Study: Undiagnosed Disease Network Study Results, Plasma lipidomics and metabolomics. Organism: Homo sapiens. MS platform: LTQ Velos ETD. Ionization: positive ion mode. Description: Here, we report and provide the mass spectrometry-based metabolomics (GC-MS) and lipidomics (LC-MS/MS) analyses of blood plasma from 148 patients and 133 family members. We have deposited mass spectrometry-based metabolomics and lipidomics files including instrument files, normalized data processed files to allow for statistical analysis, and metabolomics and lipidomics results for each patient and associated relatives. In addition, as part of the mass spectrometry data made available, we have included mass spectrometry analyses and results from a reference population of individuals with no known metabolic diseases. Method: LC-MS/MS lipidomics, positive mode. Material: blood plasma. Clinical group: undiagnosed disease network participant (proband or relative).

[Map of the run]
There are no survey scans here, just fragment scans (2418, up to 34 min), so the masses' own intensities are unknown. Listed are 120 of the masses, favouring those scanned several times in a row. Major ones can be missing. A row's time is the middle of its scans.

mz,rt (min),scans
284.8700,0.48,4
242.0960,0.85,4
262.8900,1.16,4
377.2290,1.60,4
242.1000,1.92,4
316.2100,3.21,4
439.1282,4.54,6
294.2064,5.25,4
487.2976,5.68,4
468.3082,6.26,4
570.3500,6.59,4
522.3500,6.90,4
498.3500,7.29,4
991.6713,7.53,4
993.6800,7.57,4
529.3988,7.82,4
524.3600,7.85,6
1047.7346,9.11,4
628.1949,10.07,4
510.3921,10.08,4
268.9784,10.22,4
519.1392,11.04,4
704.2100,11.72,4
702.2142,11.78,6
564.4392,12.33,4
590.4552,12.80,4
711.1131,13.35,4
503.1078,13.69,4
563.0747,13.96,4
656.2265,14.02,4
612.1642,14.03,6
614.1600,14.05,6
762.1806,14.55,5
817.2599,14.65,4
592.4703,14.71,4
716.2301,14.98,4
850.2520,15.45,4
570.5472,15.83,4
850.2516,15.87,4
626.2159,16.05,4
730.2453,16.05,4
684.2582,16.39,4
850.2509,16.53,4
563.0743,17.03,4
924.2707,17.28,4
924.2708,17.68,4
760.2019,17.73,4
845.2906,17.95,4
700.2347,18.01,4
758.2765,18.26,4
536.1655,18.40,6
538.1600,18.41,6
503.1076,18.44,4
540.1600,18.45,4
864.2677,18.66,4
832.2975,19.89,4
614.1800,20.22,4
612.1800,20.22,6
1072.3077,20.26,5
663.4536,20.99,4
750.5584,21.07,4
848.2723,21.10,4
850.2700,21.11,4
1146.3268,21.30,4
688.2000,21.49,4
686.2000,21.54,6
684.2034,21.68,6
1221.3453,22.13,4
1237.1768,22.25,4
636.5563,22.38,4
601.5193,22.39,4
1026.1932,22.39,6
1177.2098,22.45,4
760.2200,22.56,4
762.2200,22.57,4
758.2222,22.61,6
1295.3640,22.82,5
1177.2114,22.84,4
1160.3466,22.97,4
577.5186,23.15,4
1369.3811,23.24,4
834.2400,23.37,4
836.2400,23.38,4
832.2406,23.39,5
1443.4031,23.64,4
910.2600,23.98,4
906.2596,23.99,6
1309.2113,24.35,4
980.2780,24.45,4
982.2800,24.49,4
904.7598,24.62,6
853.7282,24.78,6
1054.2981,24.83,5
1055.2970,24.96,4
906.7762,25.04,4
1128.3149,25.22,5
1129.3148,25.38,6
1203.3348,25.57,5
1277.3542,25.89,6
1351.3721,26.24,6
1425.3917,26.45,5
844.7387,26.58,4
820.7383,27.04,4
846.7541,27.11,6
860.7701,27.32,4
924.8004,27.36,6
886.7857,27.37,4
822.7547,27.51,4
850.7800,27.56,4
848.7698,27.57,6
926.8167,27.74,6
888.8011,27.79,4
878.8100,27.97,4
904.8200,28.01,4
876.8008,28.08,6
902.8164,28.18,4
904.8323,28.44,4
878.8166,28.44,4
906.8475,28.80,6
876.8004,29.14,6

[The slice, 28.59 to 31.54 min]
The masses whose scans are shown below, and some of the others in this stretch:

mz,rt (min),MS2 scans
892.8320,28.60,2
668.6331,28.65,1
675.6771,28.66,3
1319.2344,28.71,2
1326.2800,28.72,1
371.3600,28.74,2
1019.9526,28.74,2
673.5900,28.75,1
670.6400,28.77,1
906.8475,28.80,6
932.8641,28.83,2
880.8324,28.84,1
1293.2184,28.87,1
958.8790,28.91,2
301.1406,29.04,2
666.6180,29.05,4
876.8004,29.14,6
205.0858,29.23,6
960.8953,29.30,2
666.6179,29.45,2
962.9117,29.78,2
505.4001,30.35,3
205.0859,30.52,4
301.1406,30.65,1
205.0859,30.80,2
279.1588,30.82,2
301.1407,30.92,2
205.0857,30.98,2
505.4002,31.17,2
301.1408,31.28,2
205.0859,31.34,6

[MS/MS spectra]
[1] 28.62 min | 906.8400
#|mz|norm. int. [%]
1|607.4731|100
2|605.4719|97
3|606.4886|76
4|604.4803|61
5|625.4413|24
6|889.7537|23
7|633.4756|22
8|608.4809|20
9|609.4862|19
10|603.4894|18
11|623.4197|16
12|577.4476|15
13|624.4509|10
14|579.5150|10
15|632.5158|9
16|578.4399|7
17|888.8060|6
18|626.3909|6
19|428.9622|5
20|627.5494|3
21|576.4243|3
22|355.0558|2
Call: Ion formula probably C57H110NO6+. The selected precursor is its M+2 isotope peak.

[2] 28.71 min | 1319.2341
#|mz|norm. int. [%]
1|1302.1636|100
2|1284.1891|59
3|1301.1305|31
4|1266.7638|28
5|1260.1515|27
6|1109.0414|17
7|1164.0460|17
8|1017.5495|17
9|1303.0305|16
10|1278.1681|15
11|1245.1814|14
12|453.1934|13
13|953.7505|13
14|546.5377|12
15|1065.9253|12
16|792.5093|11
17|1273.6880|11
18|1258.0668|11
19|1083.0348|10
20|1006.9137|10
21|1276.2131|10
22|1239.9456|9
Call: Ion formula probably C90H160NO4+. This ion alone may not settle the call.

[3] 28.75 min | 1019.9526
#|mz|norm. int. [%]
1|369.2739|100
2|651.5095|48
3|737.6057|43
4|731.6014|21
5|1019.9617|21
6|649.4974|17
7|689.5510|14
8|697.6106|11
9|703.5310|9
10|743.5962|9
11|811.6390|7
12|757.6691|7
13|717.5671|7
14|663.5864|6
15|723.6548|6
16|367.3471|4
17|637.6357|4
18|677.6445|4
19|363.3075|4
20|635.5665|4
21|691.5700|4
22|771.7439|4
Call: Ion formula probably C72H123O2+. A better scan would help confirm this. Much of the strong signal is not assigned to this ion.

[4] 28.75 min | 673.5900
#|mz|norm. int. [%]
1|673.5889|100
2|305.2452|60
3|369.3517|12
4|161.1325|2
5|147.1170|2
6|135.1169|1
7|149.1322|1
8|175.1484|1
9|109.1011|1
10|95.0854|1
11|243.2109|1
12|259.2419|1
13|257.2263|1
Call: C45H78NaO2+; most likely C45H78O2 as [M+Na]+. No structure assigned. Likely class: Steroids and steroid derivatives.
Peaks: 305.2452 C18H34NaO2+; 369.3517 C27H45+; 673.5889 C45H78NaO2+ precursor

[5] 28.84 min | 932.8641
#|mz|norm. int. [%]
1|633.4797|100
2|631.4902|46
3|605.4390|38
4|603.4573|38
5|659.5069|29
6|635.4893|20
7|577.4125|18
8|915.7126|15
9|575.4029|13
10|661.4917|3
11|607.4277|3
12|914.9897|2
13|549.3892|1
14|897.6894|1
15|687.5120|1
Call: Ion formula probably C59H114NO6+. Much of the strong signal is not assigned to this ion.

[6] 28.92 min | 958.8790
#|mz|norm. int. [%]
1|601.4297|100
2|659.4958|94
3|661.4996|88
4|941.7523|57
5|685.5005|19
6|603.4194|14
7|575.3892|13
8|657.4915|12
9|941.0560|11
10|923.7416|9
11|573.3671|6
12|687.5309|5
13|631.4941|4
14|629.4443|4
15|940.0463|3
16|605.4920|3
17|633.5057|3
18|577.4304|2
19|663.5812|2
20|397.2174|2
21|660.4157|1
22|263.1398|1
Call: Ion formula probably C61H116NO6+. Much of the strong signal is not assigned to this ion.

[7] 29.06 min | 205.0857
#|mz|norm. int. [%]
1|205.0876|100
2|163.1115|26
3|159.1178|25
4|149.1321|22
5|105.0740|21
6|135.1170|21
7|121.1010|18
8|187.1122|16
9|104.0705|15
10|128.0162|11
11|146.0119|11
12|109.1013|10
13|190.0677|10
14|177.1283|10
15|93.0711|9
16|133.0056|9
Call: Composition C12H13O3+; not identified further. A better scan would help confirm this.

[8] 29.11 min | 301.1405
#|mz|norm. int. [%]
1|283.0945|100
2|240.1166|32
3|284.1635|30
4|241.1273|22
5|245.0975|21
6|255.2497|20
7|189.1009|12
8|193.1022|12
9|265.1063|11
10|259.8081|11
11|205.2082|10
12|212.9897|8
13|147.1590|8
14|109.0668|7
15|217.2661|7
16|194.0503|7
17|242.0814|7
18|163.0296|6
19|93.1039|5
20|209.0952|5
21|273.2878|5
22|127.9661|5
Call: Ion formula probably C16H22NaO4+. Much of the strong signal is not assigned to this ion.

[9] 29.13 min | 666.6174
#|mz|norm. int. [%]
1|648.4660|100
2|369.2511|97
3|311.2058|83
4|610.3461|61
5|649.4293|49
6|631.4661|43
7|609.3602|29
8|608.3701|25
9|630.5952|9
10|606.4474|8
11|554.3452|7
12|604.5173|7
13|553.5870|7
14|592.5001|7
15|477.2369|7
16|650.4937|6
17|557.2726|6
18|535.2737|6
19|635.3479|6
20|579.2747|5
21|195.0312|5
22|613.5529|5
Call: Ion formula probably C45H80NO2+. A better scan would help confirm this. Much of the strong signal is not assigned to this ion.

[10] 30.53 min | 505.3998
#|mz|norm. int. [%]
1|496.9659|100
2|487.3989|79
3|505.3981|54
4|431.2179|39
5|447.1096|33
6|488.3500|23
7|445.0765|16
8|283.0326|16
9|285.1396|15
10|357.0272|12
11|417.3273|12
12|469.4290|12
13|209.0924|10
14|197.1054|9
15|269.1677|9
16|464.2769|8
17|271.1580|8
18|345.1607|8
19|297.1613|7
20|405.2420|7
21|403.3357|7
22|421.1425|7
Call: Ion formula probably C30H53N2O4+. A better scan would help confirm this. Much of the strong signal is not assigned to this ion.

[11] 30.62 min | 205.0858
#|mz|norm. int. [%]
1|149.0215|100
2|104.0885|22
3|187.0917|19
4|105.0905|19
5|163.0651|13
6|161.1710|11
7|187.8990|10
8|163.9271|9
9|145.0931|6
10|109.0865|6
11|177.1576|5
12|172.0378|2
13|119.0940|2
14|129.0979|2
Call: Ion formula probably C12H13O3+. A better scan would help confirm this. Much of the strong signal is not assigned to this ion.

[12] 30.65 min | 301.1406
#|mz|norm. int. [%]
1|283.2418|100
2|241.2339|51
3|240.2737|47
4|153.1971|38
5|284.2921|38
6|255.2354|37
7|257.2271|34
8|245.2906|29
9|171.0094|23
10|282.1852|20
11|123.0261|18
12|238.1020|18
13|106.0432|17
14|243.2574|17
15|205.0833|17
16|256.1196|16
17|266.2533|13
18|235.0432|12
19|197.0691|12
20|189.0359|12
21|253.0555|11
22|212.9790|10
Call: Ion formula probably C16H22NaO4+. A better scan would help confirm this. Much of the strong signal is not assigned to this ion.

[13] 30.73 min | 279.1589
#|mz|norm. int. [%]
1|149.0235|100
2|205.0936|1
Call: C16H23O4+; most likely C16H22O4 as [M+H]+. No structure assigned.
Structure candidates for C16H22O4 [M+H]+, most likely first: Dibutyl phthalate, CCCCOC(=O)c1ccccc1C(=O)OCCCC 0.27; Diisobutyl phthalate, CC(C)COC(=O)c1ccccc1C(=O)OCC(C)C 0.06; Octyl hydrogen phthalate, CCCCCCCCOC(=O)c1ccccc1C(=O)O 0.05; none of these 0.62
Peaks: 149.0235 C8H5O3+ (C8H18O lost)

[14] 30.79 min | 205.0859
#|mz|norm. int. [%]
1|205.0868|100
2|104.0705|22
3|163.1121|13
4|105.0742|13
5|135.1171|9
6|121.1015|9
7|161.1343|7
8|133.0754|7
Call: Ion formula probably C12H13O3+.

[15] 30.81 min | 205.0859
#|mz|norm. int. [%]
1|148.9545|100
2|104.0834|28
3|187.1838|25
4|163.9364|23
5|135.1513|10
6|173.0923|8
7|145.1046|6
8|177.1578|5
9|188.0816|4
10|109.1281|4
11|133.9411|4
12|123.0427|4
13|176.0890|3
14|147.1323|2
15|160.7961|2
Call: Ion formula probably C12H13O3+. A better scan would help confirm this. Much of the strong signal is not assigned to this ion.

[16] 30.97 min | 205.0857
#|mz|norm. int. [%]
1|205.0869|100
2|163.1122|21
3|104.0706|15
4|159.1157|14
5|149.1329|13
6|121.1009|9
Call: Ion formula probably C12H13O3+. A better scan would help confirm this.

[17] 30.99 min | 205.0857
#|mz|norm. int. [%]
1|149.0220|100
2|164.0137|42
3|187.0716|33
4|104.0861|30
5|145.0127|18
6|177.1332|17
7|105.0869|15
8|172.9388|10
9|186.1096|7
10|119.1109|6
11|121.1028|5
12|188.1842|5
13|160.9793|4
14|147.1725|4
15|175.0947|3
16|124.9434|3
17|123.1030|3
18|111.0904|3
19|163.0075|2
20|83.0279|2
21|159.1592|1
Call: Ion formula probably C12H13O3+. A better scan would help confirm this. Much of the strong signal is not assigned to this ion.

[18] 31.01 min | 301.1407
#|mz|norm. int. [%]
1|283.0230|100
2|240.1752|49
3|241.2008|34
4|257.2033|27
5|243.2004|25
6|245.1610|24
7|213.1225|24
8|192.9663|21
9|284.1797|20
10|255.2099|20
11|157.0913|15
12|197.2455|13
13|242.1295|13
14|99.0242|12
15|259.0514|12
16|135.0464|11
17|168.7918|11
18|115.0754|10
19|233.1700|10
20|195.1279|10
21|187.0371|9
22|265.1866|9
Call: Ion formula probably C16H22NaO4+. A better scan would help confirm this. Much of the strong signal is not assigned to this ion.

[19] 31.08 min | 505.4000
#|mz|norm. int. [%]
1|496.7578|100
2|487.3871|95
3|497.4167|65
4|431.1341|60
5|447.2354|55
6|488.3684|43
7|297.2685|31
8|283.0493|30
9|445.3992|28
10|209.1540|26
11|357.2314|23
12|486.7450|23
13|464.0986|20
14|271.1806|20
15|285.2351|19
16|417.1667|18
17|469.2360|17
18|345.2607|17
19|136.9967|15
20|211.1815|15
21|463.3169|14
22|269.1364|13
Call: Ion formula probably C30H53N2O4+. Much of the strong signal is not assigned to this ion.

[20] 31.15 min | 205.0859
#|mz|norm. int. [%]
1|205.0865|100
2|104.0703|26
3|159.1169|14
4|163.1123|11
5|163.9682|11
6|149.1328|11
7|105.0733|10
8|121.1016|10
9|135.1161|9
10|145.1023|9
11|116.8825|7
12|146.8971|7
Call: Ion formula probably C12H13O3+. A better scan would help confirm this.

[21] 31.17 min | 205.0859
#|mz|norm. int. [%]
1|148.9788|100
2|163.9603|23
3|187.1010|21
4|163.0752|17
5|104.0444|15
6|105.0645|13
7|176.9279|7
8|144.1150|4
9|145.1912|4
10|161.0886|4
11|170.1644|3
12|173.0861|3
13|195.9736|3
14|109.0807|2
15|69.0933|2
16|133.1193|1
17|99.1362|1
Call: Ion formula probably C12H13O3+. A better scan would help confirm this. Much of the strong signal is not assigned to this ion.

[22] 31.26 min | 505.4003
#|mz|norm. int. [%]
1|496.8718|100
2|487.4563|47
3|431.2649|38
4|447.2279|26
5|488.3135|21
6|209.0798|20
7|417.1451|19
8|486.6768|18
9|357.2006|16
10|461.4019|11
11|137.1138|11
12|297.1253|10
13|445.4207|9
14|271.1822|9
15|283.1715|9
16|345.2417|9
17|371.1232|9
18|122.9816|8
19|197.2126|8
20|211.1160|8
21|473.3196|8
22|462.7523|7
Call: Ion formula probably C30H53N2O4+. A better scan would help confirm this. Much of the strong signal is not assigned to this ion.

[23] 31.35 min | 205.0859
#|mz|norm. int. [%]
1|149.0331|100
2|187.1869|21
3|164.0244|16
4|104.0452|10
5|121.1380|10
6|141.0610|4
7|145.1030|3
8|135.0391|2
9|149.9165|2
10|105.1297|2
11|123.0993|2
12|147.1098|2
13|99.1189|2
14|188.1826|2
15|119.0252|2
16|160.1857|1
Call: Ion formula probably C12H13O3+. A better scan would help confirm this. Much of the strong signal is not assigned to this ion.

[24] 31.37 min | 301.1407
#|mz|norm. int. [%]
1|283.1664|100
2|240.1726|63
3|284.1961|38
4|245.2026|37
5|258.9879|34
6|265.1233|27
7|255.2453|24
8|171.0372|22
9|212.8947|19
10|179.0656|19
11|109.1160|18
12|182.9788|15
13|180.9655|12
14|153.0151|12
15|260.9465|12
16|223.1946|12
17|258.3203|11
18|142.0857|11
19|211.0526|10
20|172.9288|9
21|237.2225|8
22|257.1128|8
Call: Ion formula probably C16H22NaO4+. Much of the strong signal is not assigned to this ion.

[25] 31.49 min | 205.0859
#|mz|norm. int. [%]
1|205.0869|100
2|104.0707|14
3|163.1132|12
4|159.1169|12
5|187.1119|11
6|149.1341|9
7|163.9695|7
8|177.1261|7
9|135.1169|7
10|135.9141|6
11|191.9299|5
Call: Ion formula probably C12H13O3+. A better scan would help confirm this.

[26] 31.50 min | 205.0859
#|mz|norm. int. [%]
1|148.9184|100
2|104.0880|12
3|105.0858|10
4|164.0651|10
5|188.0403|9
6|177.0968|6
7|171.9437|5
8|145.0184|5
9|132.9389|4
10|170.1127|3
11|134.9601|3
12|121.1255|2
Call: Ion formula probably C12H13O3+. A better scan would help confirm this. Much of the strong signal is not assigned to this ion.

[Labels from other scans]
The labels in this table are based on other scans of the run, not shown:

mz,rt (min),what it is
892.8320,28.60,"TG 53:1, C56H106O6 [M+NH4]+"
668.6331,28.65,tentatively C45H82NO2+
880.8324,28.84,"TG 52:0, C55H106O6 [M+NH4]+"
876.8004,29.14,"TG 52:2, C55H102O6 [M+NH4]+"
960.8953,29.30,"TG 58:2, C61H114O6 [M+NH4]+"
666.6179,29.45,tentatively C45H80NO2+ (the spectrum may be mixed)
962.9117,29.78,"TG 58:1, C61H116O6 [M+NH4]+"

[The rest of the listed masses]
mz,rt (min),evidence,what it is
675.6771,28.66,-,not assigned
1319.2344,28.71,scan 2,tentatively C90H160NO4+
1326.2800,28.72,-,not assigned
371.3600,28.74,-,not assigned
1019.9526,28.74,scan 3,tentatively C72H123O2+ (the spectrum may be mixed)
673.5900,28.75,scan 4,probably C45H78O2 [M+Na]+
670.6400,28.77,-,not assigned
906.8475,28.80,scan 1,perhaps an isotope peak of C57H110NO6+
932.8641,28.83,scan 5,tentatively C59H114NO6+ (the spectrum may be mixed)
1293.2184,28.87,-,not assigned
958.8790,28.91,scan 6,tentatively C61H116NO6+ (the spectrum may be mixed)
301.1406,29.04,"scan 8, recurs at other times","tentatively C16H22NaO4+ (the spectrum may be mixed) (perhaps background, or a peak's tail)"
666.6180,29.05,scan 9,tentatively C45H80NO2+ (the spectrum may be mixed)
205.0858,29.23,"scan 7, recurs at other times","probably C12H13O3+ (perhaps background, or a peak's tail)"
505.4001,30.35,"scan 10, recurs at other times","tentatively C30H53N2O4+ (the spectrum may be mixed) (perhaps background, or a peak's tail)"
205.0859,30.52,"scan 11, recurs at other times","tentatively C12H13O3+ (the spectrum may be mixed) (perhaps background, or a peak's tail)"
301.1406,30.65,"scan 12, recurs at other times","tentatively C16H22NaO4+ (the spectrum may be mixed) (perhaps background, or a peak's tail)"
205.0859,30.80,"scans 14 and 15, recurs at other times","tentatively C12H13O3+ (perhaps background, or a peak's tail)"
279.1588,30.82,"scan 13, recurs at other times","probably C16H22O4 [M+H]+ (perhaps background, or a peak's tail)"
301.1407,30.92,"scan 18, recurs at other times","tentatively C16H22NaO4+ (the spectrum may be mixed) (perhaps background, or a peak's tail)"
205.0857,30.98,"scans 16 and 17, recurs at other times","tentatively C12H13O3+ (perhaps background, or a peak's tail)"
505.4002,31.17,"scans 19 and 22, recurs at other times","tentatively C30H53N2O4+ (the spectrum may be mixed) (perhaps background, or a peak's tail)"
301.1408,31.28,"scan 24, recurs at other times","tentatively C16H22NaO4+ (the spectrum may be mixed) (perhaps background, or a peak's tail)"
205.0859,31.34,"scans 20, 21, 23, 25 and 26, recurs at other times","tentatively C12H13O3+ (perhaps background, or a peak's tail)"